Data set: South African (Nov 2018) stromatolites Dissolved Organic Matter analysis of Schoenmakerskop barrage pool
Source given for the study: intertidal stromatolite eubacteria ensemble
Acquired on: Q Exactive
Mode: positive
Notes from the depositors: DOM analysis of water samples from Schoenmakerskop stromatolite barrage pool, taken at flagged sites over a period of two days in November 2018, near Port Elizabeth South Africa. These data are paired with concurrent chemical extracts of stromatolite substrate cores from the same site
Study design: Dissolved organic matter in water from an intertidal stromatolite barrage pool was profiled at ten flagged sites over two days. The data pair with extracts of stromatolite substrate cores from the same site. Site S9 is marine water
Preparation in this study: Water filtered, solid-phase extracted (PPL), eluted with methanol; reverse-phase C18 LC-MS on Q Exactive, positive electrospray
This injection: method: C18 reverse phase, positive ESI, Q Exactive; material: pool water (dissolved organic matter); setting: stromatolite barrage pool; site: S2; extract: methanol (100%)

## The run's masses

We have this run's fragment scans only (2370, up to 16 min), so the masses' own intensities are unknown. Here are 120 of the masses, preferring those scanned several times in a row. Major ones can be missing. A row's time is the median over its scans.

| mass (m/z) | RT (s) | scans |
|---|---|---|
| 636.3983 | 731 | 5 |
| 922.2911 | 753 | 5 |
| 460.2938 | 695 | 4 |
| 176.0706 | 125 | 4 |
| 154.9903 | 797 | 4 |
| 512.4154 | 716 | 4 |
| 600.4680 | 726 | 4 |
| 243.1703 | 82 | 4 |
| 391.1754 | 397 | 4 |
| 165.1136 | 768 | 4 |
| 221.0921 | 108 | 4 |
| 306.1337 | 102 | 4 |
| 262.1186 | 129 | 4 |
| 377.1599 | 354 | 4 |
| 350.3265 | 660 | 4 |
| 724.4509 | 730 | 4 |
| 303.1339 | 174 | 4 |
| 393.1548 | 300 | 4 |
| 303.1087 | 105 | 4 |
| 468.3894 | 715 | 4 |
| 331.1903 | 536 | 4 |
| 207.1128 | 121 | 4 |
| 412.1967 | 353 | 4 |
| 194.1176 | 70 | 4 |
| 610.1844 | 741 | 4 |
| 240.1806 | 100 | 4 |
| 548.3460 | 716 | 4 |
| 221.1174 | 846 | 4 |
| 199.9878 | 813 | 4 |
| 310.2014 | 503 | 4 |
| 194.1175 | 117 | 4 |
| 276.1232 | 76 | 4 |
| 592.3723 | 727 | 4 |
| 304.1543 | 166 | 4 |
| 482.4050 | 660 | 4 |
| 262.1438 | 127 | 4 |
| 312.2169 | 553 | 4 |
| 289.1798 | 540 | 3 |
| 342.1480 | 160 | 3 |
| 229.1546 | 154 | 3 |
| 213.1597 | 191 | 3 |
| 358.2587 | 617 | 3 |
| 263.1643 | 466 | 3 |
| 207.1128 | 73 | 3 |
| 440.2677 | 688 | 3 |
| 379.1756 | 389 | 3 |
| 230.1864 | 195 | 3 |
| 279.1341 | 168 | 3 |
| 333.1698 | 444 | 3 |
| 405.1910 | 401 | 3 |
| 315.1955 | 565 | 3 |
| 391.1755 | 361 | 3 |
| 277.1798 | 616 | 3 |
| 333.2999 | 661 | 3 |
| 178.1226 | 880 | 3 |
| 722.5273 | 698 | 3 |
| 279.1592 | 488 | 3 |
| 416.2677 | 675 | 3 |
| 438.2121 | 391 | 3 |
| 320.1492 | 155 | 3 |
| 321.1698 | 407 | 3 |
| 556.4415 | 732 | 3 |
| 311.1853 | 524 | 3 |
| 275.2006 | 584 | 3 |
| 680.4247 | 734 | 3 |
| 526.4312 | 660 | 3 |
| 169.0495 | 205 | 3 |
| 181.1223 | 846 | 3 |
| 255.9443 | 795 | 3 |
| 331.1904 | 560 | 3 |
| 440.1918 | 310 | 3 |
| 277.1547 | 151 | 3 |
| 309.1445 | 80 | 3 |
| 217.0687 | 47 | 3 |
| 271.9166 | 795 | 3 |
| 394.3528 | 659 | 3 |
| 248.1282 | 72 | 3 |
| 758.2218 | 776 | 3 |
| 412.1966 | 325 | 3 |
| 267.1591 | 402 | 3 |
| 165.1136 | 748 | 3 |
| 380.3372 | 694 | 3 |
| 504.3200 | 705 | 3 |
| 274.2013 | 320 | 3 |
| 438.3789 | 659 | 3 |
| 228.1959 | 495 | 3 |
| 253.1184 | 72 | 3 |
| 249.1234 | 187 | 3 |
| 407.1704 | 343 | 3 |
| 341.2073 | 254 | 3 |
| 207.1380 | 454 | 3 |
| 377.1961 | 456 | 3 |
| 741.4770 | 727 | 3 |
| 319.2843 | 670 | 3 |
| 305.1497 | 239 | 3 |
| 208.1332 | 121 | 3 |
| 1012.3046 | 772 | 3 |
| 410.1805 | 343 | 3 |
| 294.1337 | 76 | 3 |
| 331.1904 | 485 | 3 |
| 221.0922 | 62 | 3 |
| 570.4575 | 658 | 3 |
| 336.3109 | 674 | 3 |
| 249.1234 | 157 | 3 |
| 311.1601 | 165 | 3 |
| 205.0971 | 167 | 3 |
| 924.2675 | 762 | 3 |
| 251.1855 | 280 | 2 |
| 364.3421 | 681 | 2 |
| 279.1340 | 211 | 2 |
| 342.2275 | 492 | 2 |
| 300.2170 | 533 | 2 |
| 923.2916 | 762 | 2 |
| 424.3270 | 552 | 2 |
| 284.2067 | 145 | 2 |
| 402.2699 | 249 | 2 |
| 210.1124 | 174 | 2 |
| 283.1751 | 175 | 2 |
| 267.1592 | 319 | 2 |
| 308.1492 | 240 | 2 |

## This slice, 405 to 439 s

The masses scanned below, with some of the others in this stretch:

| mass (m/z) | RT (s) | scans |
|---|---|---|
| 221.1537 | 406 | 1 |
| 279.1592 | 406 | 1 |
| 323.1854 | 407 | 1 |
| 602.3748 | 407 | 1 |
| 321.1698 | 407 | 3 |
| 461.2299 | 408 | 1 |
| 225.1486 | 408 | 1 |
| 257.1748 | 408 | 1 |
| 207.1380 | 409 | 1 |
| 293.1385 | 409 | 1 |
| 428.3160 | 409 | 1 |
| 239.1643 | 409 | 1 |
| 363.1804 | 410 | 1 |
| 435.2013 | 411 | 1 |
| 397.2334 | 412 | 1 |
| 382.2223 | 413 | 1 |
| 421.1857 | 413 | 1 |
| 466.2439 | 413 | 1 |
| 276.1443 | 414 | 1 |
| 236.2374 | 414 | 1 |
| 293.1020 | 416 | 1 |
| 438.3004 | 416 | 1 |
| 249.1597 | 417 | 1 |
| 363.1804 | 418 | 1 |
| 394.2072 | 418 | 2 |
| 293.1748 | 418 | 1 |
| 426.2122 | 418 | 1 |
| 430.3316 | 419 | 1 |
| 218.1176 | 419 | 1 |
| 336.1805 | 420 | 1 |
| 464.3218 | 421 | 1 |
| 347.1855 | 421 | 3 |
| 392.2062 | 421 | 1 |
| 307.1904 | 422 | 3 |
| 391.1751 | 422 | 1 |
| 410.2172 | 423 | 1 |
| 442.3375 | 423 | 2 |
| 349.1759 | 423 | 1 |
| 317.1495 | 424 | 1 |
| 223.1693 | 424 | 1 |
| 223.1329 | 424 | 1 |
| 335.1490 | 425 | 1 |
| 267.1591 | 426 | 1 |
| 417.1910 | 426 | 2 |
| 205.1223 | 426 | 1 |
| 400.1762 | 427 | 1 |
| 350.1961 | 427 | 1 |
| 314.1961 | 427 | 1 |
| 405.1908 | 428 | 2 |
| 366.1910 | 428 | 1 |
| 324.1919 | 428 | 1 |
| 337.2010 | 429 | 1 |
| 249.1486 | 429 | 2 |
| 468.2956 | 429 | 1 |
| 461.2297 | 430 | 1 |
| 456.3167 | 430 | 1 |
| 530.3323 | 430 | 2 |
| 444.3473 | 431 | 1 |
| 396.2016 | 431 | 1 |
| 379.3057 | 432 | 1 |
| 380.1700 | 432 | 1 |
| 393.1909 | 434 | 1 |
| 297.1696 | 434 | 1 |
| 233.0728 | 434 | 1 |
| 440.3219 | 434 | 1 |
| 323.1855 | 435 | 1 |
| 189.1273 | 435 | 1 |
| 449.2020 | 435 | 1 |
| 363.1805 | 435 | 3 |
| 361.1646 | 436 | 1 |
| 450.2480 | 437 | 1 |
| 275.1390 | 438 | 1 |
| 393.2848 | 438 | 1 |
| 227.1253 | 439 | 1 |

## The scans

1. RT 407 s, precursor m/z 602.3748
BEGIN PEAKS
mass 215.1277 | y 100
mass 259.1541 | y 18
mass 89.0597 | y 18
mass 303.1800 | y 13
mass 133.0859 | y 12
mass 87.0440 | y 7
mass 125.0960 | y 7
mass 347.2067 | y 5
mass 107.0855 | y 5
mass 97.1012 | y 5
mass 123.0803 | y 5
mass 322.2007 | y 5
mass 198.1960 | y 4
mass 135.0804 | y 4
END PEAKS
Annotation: C27H56NO13+; most likely C27H52O13 as [M+NH4]+. No structure assigned.
Possible structures for C27H52O13 [M+NH4]+ (probability):
O=C(O)CCCCCCCC(=O)OCCOCCOCCOCCOCCOCCOCCOCCOCCO (in silico) 15%
O=C(CCCCCCCC(=O)OCCOCCOCCOCCOCCO)OCCOCCOCCOCCO (in silico) 7%
none of these 78%
Annotated peaks:
87.0440 C4H7O2+
89.0597 C4H9O2+
97.1012 C7H13+
107.0855 C8H11+
123.0803 C8H11O+
125.0960 C8H13O+
133.0859 C6H13O3+
135.0804 C9H11O+
215.1277 C11H19O4+
259.1541 C13H23O5+
303.1800 C15H27O6+
322.2007 C18H28NO4+

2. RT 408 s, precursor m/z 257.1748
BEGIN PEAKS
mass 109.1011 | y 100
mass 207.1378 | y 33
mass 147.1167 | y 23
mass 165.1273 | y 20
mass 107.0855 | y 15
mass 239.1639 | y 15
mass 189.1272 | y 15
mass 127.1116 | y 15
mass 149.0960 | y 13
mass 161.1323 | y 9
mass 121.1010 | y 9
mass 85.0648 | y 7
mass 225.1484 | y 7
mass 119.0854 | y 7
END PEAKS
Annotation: Level 3: related to the [M+H]+ ion of methyl (2E,6E,10R)-10,11-dihydroxy-3,7,11-trimethyldodeca-2,6-dienoate, COC(=O)C=C(C)CCC=C(C)CCC(O)C(C)(C)O, with -C2H4 (-28.0313 Da). Formula C14H24O4, [M+H]+. The link is tentative.
Annotated peaks:
107.0855 C8H11+
109.1011 C8H13+
119.0854 C9H11+
127.1116 C8H15O+
147.1167 C11H15+
161.1323 C12H17+
165.1273 C11H17O+
189.1272 C13H17O+
207.1378 C13H19O2+
225.1484 C13H21O3+
239.1639 C14H23O3+

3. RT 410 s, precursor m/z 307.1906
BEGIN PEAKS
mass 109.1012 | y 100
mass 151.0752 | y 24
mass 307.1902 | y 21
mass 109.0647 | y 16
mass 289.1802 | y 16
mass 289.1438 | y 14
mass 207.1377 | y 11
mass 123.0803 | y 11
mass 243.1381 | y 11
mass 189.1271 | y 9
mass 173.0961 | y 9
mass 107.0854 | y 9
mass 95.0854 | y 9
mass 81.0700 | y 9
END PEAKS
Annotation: The ion is C18H27O4+.
Annotated peaks:
81.0700 C6H9+
95.0854 C7H11+
107.0854 C8H11+
109.0647 C7H9O+
109.1012 C8H13+
123.0803 C8H11O+
151.0752 C9H11O2+
173.0961 C12H13O+
189.1271 C13H17O+
207.1377 C13H19O2+
243.1381 C16H19O2+
289.1802 C18H25O3+
307.1902 precursor

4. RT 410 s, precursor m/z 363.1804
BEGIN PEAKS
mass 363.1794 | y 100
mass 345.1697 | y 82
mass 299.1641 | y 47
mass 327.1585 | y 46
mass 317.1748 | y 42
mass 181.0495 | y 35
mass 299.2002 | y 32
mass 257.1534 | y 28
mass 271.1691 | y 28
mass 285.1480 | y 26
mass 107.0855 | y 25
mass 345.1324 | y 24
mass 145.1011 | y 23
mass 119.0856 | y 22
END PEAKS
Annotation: C20H27O6+; most likely C20H26O6 as [M+H]+. No structure assigned.
Annotated peaks:
107.0855 C8H11+
119.0856 C9H11+
145.1011 C11H13+
181.0495 C9H9O4+
257.1534 C17H21O2+
271.1691 C18H23O2+
285.1480 C18H21O3+
299.1641 C19H23O3+
317.1748 C19H25O4+
327.1585 C20H23O4+
345.1697 C20H25O5+
363.1794 precursor

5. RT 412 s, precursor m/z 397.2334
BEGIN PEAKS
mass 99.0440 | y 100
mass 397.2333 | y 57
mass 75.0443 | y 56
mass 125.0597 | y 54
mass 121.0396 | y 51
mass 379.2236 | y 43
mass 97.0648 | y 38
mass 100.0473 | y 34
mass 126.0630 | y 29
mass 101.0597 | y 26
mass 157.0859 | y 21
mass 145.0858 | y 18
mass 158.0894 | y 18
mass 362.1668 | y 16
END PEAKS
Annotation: Ion C20H33N2O6+; neutral C20H32N2O6, RDBE 6; structure open.
Annotated peaks:
75.0443 C3H7O2+
97.0648 C6H9O+
99.0440 C5H7O2+
101.0597 C5H9O2+
121.0396 C6H5N2O+
125.0597 C7H9O2+
145.0858 C7H13O3+
157.0859 C8H13O3+
379.2236 C20H31N2O5+
397.2333 precursor

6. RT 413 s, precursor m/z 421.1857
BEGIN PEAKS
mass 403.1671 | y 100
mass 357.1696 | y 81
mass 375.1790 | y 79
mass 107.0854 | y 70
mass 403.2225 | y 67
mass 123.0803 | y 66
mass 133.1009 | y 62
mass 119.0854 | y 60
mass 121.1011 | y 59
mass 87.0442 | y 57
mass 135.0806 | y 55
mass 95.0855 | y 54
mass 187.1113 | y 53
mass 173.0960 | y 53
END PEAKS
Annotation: C22H29O8+; most likely C22H28O8 as [M+H]+. No structure assigned.
Annotated peaks:
87.0442 C4H7O2+
95.0855 C7H11+
107.0854 C8H11+
119.0854 C9H11+
123.0803 C8H11O+
133.1009 C10H13+
135.0806 C9H11O+
173.0960 C12H13O+
187.1113 C13H15O+
357.1696 C21H25O5+
375.1790 C21H27O6+

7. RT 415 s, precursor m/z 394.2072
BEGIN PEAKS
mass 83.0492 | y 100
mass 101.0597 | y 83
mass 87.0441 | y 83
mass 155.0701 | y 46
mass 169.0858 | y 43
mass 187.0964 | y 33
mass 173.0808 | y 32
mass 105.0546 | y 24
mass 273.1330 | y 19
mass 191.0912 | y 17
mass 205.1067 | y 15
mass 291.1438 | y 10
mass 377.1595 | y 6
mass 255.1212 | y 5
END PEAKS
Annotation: C17H32NO9+; most likely C17H28O9 as [M+NH4]+. No structure assigned. Likely class: Carboxylic acids and derivatives.
Possible structures for C17H28O9 [M+NH4]+ (probability):
CCC(O)CC(=O)OC(C)CC(=O)OC(C)CC(=O)OC(C)CC(=O)O (in silico) 9%
COC(=O)CC(C)OC(=O)CC(C)OC(=O)CC(C)OC(=O)CC(C)O (in silico) 3%
none of these 88%
Annotated peaks:
83.0492 C5H7O+
87.0441 C4H7O2+
101.0597 C5H9O2+
105.0546 C4H9O3+
155.0701 C8H11O3+
169.0858 C9H13O3+
173.0808 C8H13O4+
187.0964 C9H15O4+
191.0912 C8H15O5+
205.1067 C9H17O5+
273.1330 C13H21O6+
291.1438 C13H23O7+

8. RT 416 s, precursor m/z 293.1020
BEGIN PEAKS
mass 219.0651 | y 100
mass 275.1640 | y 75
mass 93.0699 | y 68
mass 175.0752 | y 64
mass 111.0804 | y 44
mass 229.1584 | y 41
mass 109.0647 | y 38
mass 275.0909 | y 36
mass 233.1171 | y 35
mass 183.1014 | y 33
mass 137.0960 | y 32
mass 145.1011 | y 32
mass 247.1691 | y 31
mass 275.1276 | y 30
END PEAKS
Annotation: The ion is C15H17O6+.
Annotated peaks:
93.0699 C7H9+
109.0647 C7H9O+
111.0804 C7H11O+
137.0960 C9H13O+
145.1011 C11H13+
175.0752 C11H11O2+
219.0651 C12H11O4+
275.0909 C15H15O5+

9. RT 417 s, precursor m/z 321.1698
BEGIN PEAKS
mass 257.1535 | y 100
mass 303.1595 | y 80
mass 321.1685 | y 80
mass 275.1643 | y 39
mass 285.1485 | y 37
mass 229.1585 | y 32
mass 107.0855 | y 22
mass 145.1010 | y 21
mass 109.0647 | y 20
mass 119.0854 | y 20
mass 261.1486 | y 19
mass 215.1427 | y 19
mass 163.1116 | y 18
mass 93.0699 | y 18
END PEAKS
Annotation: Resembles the [M+H-H2O]+ spectrum of artemisinin (CC1CCC2C(C)C(=O)OC3OC4(C)CCC1C32OO4, m/z 265.1434); the precursor differs by +C3H4O. Ion formula C18H25O5+. The formula is firmer than the structure.
Annotated peaks:
93.0699 C7H9+
107.0855 C8H11+
109.0647 C7H9O+
119.0854 C9H11+
145.1010 C11H13+
163.1116 C11H15O+
215.1427 C15H19O+
229.1585 C16H21O+
257.1535 C17H21O2+
261.1486 C16H21O3+
275.1643 C17H23O3+
285.1485 C18H21O3+
303.1595 C18H23O4+
321.1685 precursor

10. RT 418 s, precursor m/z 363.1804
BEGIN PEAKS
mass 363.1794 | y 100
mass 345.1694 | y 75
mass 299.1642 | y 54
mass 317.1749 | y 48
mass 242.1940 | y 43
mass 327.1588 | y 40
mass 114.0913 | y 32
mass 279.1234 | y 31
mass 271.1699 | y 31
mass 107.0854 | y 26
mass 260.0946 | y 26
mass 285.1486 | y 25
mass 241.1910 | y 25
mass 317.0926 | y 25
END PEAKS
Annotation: C20H27O6+; most likely C20H26O6 as [M+H]+. No structure assigned.
Annotated peaks:
107.0854 C8H11+
271.1699 C18H23O2+
279.1234 C15H19O5+
285.1486 C18H21O3+
299.1642 C19H23O3+
317.1749 C19H25O4+
327.1588 C20H23O4+
345.1694 C20H25O5+
363.1794 precursor

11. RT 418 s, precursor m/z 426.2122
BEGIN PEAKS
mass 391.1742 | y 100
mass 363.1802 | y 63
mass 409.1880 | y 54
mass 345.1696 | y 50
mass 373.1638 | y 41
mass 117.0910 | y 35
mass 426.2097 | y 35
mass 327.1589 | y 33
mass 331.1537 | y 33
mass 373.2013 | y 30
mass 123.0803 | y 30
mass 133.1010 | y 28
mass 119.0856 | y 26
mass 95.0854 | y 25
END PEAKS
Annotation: C21H32NO8+; most likely C21H28O8 as [M+NH4]+. No structure assigned.
Annotated peaks:
95.0854 C7H11+
117.0910 C6H13O2+
119.0856 C9H11+
123.0803 C8H11O+
133.1010 C10H13+
327.1589 C20H23O4+
331.1537 C19H23O5+
345.1696 C20H25O5+
363.1802 C20H27O6+
373.1638 C21H25O6+
391.1742 C21H27O7+
426.2097 precursor

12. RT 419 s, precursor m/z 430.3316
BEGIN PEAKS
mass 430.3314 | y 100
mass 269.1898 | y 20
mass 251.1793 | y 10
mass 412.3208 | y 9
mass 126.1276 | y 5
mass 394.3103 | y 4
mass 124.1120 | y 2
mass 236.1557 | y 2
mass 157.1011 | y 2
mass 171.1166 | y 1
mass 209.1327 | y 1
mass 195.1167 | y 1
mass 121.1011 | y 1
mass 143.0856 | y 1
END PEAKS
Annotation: The ion is C27H44NO3+. Likely class: Steroids and steroid derivatives.
Annotated peaks:
124.1120 C8H14N+
126.1276 C8H16N+
143.0856 C11H11+
157.1011 C12H13+
171.1166 C13H15+
195.1167 C15H15+
209.1327 C16H17+
269.1898 C19H25O+
394.3103 C27H40NO+
412.3208 C27H42NO2+
430.3314 precursor

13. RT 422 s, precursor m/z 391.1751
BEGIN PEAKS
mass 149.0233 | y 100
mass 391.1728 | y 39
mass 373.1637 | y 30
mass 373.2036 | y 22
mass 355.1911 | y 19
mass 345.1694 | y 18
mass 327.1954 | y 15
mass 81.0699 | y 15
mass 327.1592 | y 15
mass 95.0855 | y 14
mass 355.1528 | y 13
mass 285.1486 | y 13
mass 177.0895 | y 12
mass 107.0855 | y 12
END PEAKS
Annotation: Comes out with scan 11, and together they fit one molecule, C21H28O8, as [M+NH4]+ there and [M+H-H2O]+ here. So this ion is probably C21H27O7+.
Annotated peaks:
81.0699 C6H9+
95.0855 C7H11+
107.0855 C8H11+
149.0233 C8H5O3+
285.1486 C18H21O3+
327.1592 C20H23O4+
345.1694 C20H25O5+
355.1528 C21H23O5+
373.1637 C21H25O6+
391.1728 precursor

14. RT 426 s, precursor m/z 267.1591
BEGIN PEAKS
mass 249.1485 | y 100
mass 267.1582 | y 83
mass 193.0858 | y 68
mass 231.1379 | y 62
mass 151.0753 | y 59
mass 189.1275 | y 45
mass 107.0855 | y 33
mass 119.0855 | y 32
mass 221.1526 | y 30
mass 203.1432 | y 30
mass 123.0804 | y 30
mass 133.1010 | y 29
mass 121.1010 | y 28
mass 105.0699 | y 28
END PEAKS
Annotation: The ion is C15H23O4+.
Annotated peaks:
105.0699 C8H9+
107.0855 C8H11+
119.0855 C9H11+
123.0804 C8H11O+
133.1010 C10H13+
151.0753 C9H11O2+
189.1275 C13H17O+
193.0858 C11H13O3+
203.1432 C14H19O+
221.1526 C14H21O2+
231.1379 C15H19O2+
249.1485 C15H21O3+
267.1582 precursor

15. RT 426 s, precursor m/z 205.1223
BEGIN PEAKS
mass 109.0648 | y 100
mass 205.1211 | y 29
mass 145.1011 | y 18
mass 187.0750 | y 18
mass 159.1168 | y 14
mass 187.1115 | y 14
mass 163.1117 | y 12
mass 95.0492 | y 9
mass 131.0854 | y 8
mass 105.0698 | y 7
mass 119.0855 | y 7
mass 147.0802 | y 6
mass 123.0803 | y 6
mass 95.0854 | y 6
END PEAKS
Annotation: The ion is C13H17O2+.
Annotated peaks:
95.0492 C6H7O+
95.0854 C7H11+
105.0698 C8H9+
109.0648 C7H9O+
119.0855 C9H11+
123.0803 C8H11O+
131.0854 C10H11+
145.1011 C11H13+
147.0802 C10H11O+
159.1168 C12H15+
163.1117 C11H15O+
187.1115 C13H15O+
205.1211 precursor

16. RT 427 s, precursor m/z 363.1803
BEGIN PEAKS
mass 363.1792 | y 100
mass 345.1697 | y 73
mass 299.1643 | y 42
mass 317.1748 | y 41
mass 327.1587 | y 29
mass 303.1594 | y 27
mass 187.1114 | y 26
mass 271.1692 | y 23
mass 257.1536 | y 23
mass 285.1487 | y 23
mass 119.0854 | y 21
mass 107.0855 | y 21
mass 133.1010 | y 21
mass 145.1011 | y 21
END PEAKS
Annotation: C20H27O6+; most likely C20H26O6 as [M+H]+. No structure assigned.
Annotated peaks:
107.0855 C8H11+
119.0854 C9H11+
133.1010 C10H13+
145.1011 C11H13+
187.1114 C13H15O+
257.1536 C17H21O2+
271.1692 C18H23O2+
285.1487 C18H21O3+
299.1643 C19H23O3+
303.1594 C18H23O4+
317.1748 C19H25O4+
327.1587 C20H23O4+
345.1697 C20H25O5+
363.1792 precursor

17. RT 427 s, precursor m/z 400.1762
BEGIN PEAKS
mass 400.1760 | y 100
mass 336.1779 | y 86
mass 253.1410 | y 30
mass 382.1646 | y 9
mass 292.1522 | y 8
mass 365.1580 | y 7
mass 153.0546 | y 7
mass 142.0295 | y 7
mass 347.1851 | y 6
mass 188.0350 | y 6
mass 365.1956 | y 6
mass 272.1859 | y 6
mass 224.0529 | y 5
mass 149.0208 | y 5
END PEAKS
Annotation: C17H31NNaO6S+; most likely C17H31NO6S as [M+Na]+. No structure assigned. Likely class: Carboxylic acids and derivatives.
Annotated peaks:
149.0208 C6H6NaO3+
153.0546 C8H9O3+
224.0529 C8H11NNaO5+
253.1410 C12H22NaO4+
272.1859 C14H26NO4+
292.1522 C14H23NNaO4+
336.1779 C16H27NNaO5+
382.1646 C17H29NNaO5S+
400.1760 precursor

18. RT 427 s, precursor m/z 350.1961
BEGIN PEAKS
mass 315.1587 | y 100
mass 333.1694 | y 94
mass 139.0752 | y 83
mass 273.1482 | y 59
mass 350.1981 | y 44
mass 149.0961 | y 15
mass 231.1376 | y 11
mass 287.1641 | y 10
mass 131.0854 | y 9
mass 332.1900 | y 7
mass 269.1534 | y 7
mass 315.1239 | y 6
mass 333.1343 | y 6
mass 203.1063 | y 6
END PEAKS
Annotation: C19H28NO5+; most likely C19H24O5 as [M+NH4]+. No structure assigned.
Annotated peaks:
131.0854 C10H11+
139.0752 C8H11O2+
149.0961 C10H13O+
203.1063 C13H15O2+
231.1376 C15H19O2+
269.1534 C18H21O2+
273.1482 C17H21O3+
287.1641 C18H23O3+
315.1587 C19H23O4+
333.1694 C19H25O5+
350.1981 precursor

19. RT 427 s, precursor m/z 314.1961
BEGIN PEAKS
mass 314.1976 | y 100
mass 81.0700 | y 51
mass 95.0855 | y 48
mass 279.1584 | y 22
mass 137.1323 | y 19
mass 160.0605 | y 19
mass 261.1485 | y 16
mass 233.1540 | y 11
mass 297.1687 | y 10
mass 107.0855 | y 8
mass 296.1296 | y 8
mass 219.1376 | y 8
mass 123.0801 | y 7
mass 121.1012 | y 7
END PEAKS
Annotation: The ion is C16H28NO5+.
Annotated peaks:
81.0700 C6H9+
95.0855 C7H11+
107.0855 C8H11+
123.0801 C8H11O+
137.1323 C10H17+
160.0605 C6H10NO4+
219.1376 C14H19O2+
233.1540 C15H21O2+
261.1485 C16H21O3+
279.1584 C16H23O4+
297.1687 C16H25O5+
314.1976 precursor

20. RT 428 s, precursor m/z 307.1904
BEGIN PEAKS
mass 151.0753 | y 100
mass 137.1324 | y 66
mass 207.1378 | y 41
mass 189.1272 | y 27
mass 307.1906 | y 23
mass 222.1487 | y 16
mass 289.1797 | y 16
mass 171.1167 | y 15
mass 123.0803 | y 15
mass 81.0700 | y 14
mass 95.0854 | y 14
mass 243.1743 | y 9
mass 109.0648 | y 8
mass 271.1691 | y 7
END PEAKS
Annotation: The ion is C18H27O4+.
Annotated peaks:
81.0700 C6H9+
95.0854 C7H11+
109.0648 C7H9O+
123.0803 C8H11O+
137.1324 C10H17+
151.0753 C9H11O2+
171.1167 C13H15+
189.1272 C13H17O+
207.1378 C13H19O2+
243.1743 C17H23O+
271.1691 C18H23O2+
289.1797 C18H25O3+
307.1906 precursor

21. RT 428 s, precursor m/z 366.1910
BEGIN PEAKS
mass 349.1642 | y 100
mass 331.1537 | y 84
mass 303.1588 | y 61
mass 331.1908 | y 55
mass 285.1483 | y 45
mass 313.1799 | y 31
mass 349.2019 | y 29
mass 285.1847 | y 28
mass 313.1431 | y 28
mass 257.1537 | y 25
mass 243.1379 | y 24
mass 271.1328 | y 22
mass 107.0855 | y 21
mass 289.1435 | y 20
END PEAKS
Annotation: C19H28NO6+; most likely C19H24O6 as [M+NH4]+. No structure assigned.
Annotated peaks:
107.0855 C8H11+
243.1379 C16H19O2+
257.1537 C17H21O2+
271.1328 C17H19O3+
285.1483 C18H21O3+
289.1435 C17H21O4+
303.1588 C18H23O4+
313.1431 C19H21O4+
331.1537 C19H23O5+
349.1642 C19H25O6+

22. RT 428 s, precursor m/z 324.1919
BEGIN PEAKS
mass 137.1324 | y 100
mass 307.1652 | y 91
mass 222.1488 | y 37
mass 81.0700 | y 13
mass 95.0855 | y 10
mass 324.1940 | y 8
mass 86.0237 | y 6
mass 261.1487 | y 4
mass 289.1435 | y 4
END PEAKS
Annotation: C16H26N3O4+; most likely C16H22N2O4 as [M+NH4]+. No structure assigned.
Annotated peaks:
81.0700 C6H9+
86.0237 C3H4NO2+
95.0855 C7H11+
137.1324 C10H17+
222.1488 C13H20NO2+
307.1652 C16H23N2O4+
324.1940 precursor

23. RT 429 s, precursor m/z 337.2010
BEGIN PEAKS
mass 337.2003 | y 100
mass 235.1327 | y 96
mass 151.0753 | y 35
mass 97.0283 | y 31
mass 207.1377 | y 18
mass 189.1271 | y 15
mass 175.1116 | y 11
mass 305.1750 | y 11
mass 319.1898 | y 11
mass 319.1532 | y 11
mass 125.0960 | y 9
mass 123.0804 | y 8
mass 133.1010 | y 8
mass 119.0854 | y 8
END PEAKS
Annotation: The ion is C19H29O5+.
Annotated peaks:
97.0283 C5H5O2+
119.0854 C9H11+
123.0804 C8H11O+
125.0960 C8H13O+
133.1010 C10H13+
151.0753 C9H11O2+
175.1116 C12H15O+
189.1271 C13H17O+
207.1377 C13H19O2+
235.1327 C14H19O3+
305.1750 C18H25O4+
319.1898 C19H27O4+
337.2003 precursor

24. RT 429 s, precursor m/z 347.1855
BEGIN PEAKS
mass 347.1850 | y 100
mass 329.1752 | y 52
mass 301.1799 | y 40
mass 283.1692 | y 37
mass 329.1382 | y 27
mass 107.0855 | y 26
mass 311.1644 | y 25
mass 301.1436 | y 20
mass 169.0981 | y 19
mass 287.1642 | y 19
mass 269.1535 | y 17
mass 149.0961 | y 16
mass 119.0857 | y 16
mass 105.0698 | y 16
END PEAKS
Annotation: The ion is C20H27O5+.
Annotated peaks:
105.0698 C8H9+
107.0855 C8H11+
119.0857 C9H11+
149.0961 C10H13O+
269.1535 C18H21O2+
283.1692 C19H23O2+
287.1642 C18H23O3+
301.1436 C18H21O4+
301.1799 C19H25O3+
311.1644 C20H23O3+
329.1752 C20H25O4+
347.1850 precursor

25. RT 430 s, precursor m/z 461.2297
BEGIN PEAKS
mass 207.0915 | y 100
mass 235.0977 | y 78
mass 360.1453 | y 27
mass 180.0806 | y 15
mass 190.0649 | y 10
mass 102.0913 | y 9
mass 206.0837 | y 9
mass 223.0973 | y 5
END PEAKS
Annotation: C25H29N6O3+; most likely C25H28N6O3 as [M+H]+. No structure assigned. Likely class: Benzene and substituted derivatives.
Annotated peaks:
102.0913 C5H12NO+
180.0806 C13H10N+
190.0649 C14H8N+
207.0915 C14H11N2+
223.0973 C13H11N4+
235.0977 C14H11N4+
360.1453 C20H18N5O2+

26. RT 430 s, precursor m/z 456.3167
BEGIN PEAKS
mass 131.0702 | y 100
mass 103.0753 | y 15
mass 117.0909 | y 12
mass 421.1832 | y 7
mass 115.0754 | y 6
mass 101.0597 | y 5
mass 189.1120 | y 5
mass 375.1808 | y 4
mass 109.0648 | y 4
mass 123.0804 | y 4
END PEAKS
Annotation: C21H46NO9+; most likely C21H42O9 as [M+NH4]+. No structure assigned. Likely class: Organooxygen compounds.
Possible structures for C21H42O9 [M+NH4]+ (probability):
CC(O)COC(C)COC(C)COC(C)COC(C)COC(C)COC(C)C(=O)O (in silico) 19%
CC(O)COC(C)COC(C)COC(C)COC(C)COC(C)COCCC(=O)O 8%
none of these 73%
Annotated peaks:
101.0597 C5H9O2+
103.0753 C5H11O2+
109.0648 C7H9O+
115.0754 C6H11O2+
117.0909 C6H13O2+
123.0804 C8H11O+
131.0702 C6H11O3+
189.1120 C9H17O4+

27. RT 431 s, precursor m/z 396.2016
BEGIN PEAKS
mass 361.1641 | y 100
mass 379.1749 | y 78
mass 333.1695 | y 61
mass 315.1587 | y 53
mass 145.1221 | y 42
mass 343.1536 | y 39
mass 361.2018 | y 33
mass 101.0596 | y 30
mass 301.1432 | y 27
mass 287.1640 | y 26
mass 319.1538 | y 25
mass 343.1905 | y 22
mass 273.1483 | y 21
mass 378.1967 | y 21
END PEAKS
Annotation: C20H30NO7+; most likely C20H26O7 as [M+NH4]+. No structure assigned.
Annotated peaks:
101.0596 C5H9O2+
145.1221 C8H17O2+
273.1483 C17H21O3+
287.1640 C18H23O3+
301.1432 C18H21O4+
315.1587 C19H23O4+
319.1538 C18H23O5+
333.1695 C19H25O5+
343.1536 C20H23O5+
361.1641 C20H25O6+
379.1749 C20H27O7+

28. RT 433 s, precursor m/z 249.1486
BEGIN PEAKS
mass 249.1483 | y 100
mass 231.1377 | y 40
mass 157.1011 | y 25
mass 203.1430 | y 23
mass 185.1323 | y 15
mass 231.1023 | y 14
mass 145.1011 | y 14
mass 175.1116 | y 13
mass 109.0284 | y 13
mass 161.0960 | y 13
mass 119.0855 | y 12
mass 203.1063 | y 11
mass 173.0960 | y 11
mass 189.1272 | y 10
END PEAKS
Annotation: C15H21O3+; most likely C15H20O3 as [M+H]+. No structure assigned. Likely class: Prenol lipids.
Annotated peaks:
109.0284 C6H5O2+
119.0855 C9H11+
145.1011 C11H13+
157.1011 C12H13+
161.0960 C11H13O+
173.0960 C12H13O+
175.1116 C12H15O+
185.1323 C14H17+
189.1272 C13H17O+
203.1063 C13H15O2+
203.1430 C14H19O+
231.1377 C15H19O2+
249.1483 precursor

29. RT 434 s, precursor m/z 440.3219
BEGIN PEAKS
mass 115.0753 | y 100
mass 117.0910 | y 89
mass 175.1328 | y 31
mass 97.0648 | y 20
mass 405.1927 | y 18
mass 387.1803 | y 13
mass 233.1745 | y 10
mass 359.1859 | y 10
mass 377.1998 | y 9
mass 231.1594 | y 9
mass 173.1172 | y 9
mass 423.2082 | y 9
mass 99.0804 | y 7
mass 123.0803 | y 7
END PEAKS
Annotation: C21H46NO8+; most likely C21H42O8 as [M+NH4]+. No structure assigned. Likely class: Organooxygen compounds.
Annotated peaks:
97.0648 C6H9O+
99.0804 C6H11O+
115.0753 C6H11O2+
117.0910 C6H13O2+
123.0803 C8H11O+
173.1172 C9H17O3+
175.1328 C9H19O3+
231.1594 C12H23O4+
233.1745 C12H25O4+

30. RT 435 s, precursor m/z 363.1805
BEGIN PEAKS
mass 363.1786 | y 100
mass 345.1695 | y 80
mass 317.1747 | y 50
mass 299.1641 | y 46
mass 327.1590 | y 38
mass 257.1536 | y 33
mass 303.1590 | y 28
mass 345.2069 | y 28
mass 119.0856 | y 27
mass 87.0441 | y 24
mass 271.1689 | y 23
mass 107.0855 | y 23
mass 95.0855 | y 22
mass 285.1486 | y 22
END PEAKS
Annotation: The ion is C20H27O6+.
Annotated peaks:
87.0441 C4H7O2+
95.0855 C7H11+
107.0855 C8H11+
119.0856 C9H11+
257.1536 C17H21O2+
271.1689 C18H23O2+
285.1486 C18H21O3+
299.1641 C19H23O3+
303.1590 C18H23O4+
317.1747 C19H25O4+
327.1590 C20H23O4+
345.1695 C20H25O5+
363.1786 precursor

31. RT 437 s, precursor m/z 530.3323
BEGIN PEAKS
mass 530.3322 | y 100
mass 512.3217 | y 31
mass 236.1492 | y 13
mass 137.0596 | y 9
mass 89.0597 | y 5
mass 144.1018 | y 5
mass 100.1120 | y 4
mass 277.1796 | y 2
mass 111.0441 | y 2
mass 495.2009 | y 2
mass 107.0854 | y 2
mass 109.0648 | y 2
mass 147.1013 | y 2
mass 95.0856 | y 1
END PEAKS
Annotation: Best ion formula, uncertain: C27H48NO9+.
Annotated peaks:
89.0597 C4H9O2+
95.0856 C7H11+
100.1120 C6H14N+
107.0854 C8H11+
109.0648 C7H9O+
111.0441 C6H7O2+
137.0596 C8H9O2+
144.1018 C7H14NO2+
147.1013 C7H15O3+
236.1492 C10H22NO5+
277.1796 C17H25O3+
512.3217 C27H46NO8+
530.3322 precursor

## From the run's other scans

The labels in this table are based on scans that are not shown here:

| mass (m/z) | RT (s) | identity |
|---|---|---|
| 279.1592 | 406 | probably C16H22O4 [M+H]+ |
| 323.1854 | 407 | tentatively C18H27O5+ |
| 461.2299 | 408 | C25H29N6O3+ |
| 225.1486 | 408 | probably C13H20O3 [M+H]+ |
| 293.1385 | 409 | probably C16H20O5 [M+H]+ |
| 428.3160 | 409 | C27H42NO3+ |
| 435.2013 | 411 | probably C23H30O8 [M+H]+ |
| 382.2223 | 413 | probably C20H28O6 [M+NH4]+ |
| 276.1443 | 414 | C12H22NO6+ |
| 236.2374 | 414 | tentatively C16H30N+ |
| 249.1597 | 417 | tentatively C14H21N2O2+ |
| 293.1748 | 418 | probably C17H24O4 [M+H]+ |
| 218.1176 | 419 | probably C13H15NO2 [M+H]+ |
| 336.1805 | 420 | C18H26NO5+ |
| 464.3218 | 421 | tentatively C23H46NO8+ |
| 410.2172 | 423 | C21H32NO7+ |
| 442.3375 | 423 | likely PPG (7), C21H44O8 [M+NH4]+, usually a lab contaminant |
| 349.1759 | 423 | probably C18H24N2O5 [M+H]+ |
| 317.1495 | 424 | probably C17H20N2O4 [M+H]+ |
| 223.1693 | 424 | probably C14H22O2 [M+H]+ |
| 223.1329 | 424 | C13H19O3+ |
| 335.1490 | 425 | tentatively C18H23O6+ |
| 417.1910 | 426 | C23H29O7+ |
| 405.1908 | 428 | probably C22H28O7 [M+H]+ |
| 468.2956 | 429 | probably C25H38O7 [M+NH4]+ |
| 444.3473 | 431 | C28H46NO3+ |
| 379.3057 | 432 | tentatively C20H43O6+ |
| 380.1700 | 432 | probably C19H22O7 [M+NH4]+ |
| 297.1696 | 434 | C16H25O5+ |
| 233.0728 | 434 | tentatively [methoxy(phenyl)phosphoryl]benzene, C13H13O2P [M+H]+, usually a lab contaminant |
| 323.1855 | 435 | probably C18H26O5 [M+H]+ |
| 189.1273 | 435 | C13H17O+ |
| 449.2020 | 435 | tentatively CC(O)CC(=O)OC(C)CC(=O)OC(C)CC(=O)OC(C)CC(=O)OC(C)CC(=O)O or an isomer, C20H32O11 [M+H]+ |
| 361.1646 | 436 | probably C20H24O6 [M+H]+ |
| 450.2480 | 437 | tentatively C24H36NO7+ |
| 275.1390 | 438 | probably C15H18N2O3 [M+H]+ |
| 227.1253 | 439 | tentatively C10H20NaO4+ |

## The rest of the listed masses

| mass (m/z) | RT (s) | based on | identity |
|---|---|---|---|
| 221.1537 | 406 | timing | probably [M+H-2H2O]+ of the molecule that gives 257.1748 (C14H24O4) |
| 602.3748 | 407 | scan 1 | probably C27H52O13 [M+NH4]+ |
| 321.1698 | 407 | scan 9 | C18H25O5+ |
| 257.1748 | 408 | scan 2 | probably C14H24O4 [M+H]+ |
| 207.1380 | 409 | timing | probably [M+H-H2O]+ of the molecule that gives 225.1486 (C13H20O3) |
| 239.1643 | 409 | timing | probably [M+H-H2O]+ of the molecule that gives 257.1748 (C14H24O4) |
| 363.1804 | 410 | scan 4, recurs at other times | probably C20H26O6 [M+H]+ (perhaps background, or a peak's tail) |
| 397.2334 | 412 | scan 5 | C20H33N2O6+ |
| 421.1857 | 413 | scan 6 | probably C22H28O8 [M+H]+ |
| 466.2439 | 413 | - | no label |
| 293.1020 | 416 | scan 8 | C15H17O6+ |
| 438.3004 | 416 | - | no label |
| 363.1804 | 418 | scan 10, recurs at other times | probably C20H26O6 [M+H]+ (perhaps background, or a peak's tail) |
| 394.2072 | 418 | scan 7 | probably C17H28O9 [M+NH4]+ |
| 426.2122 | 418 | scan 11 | probably C21H28O8 [M+NH4]+ |
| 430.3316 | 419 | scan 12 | C27H44NO3+ |
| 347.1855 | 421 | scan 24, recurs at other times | C20H27O5+ (perhaps background, or a peak's tail) |
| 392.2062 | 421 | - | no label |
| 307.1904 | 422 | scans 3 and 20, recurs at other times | C18H27O4+ (perhaps background, or a peak's tail) |
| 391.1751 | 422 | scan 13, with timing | probably [M+H-H2O]+ of the molecule that gives 426.2122 (C21H28O8) |
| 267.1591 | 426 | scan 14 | C15H23O4+ |
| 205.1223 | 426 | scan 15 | C13H17O2+ |
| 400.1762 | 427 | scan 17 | probably C17H31NO6S [M+Na]+ |
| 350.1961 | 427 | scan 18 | probably C19H24O5 [M+NH4]+ |
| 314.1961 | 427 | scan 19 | C16H28NO5+ |
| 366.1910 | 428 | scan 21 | probably C19H24O6 [M+NH4]+ |
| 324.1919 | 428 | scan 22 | probably C16H22N2O4 [M+NH4]+ |
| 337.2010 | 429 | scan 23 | C19H29O5+ |
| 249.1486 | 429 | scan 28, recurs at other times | probably C15H20O3 [M+H]+ (perhaps background, or a peak's tail) |
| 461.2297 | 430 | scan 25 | probably C25H28N6O3 [M+H]+ |
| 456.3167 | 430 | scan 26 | probably C21H42O9 [M+NH4]+ |
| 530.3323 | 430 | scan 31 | tentatively C27H48NO9+ |
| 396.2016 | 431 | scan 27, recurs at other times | probably C20H26O7 [M+NH4]+ (perhaps background, or a peak's tail) |
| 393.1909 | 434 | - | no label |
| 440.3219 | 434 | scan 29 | probably C21H42O8 [M+NH4]+ |
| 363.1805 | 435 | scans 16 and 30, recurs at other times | probably C20H26O6 [M+H]+ (perhaps background, or a peak's tail) |
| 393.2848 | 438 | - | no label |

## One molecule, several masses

- At 408 s, 2 masses probably come from one molecule, C13H20O3: 225.1486 [M+H]+ and 207.1380 [M+H-H2O]+.
- At 408 s, 3 masses probably come from one molecule, C14H24O4: 257.1748 [M+H]+, 239.1643 [M+H-H2O]+ and 221.1537 [M+H-2H2O]+.
- At 418 s, 2 masses probably come from one molecule, C21H28O8: 426.2122 [M+NH4]+ and 391.1751 [M+H-H2O]+.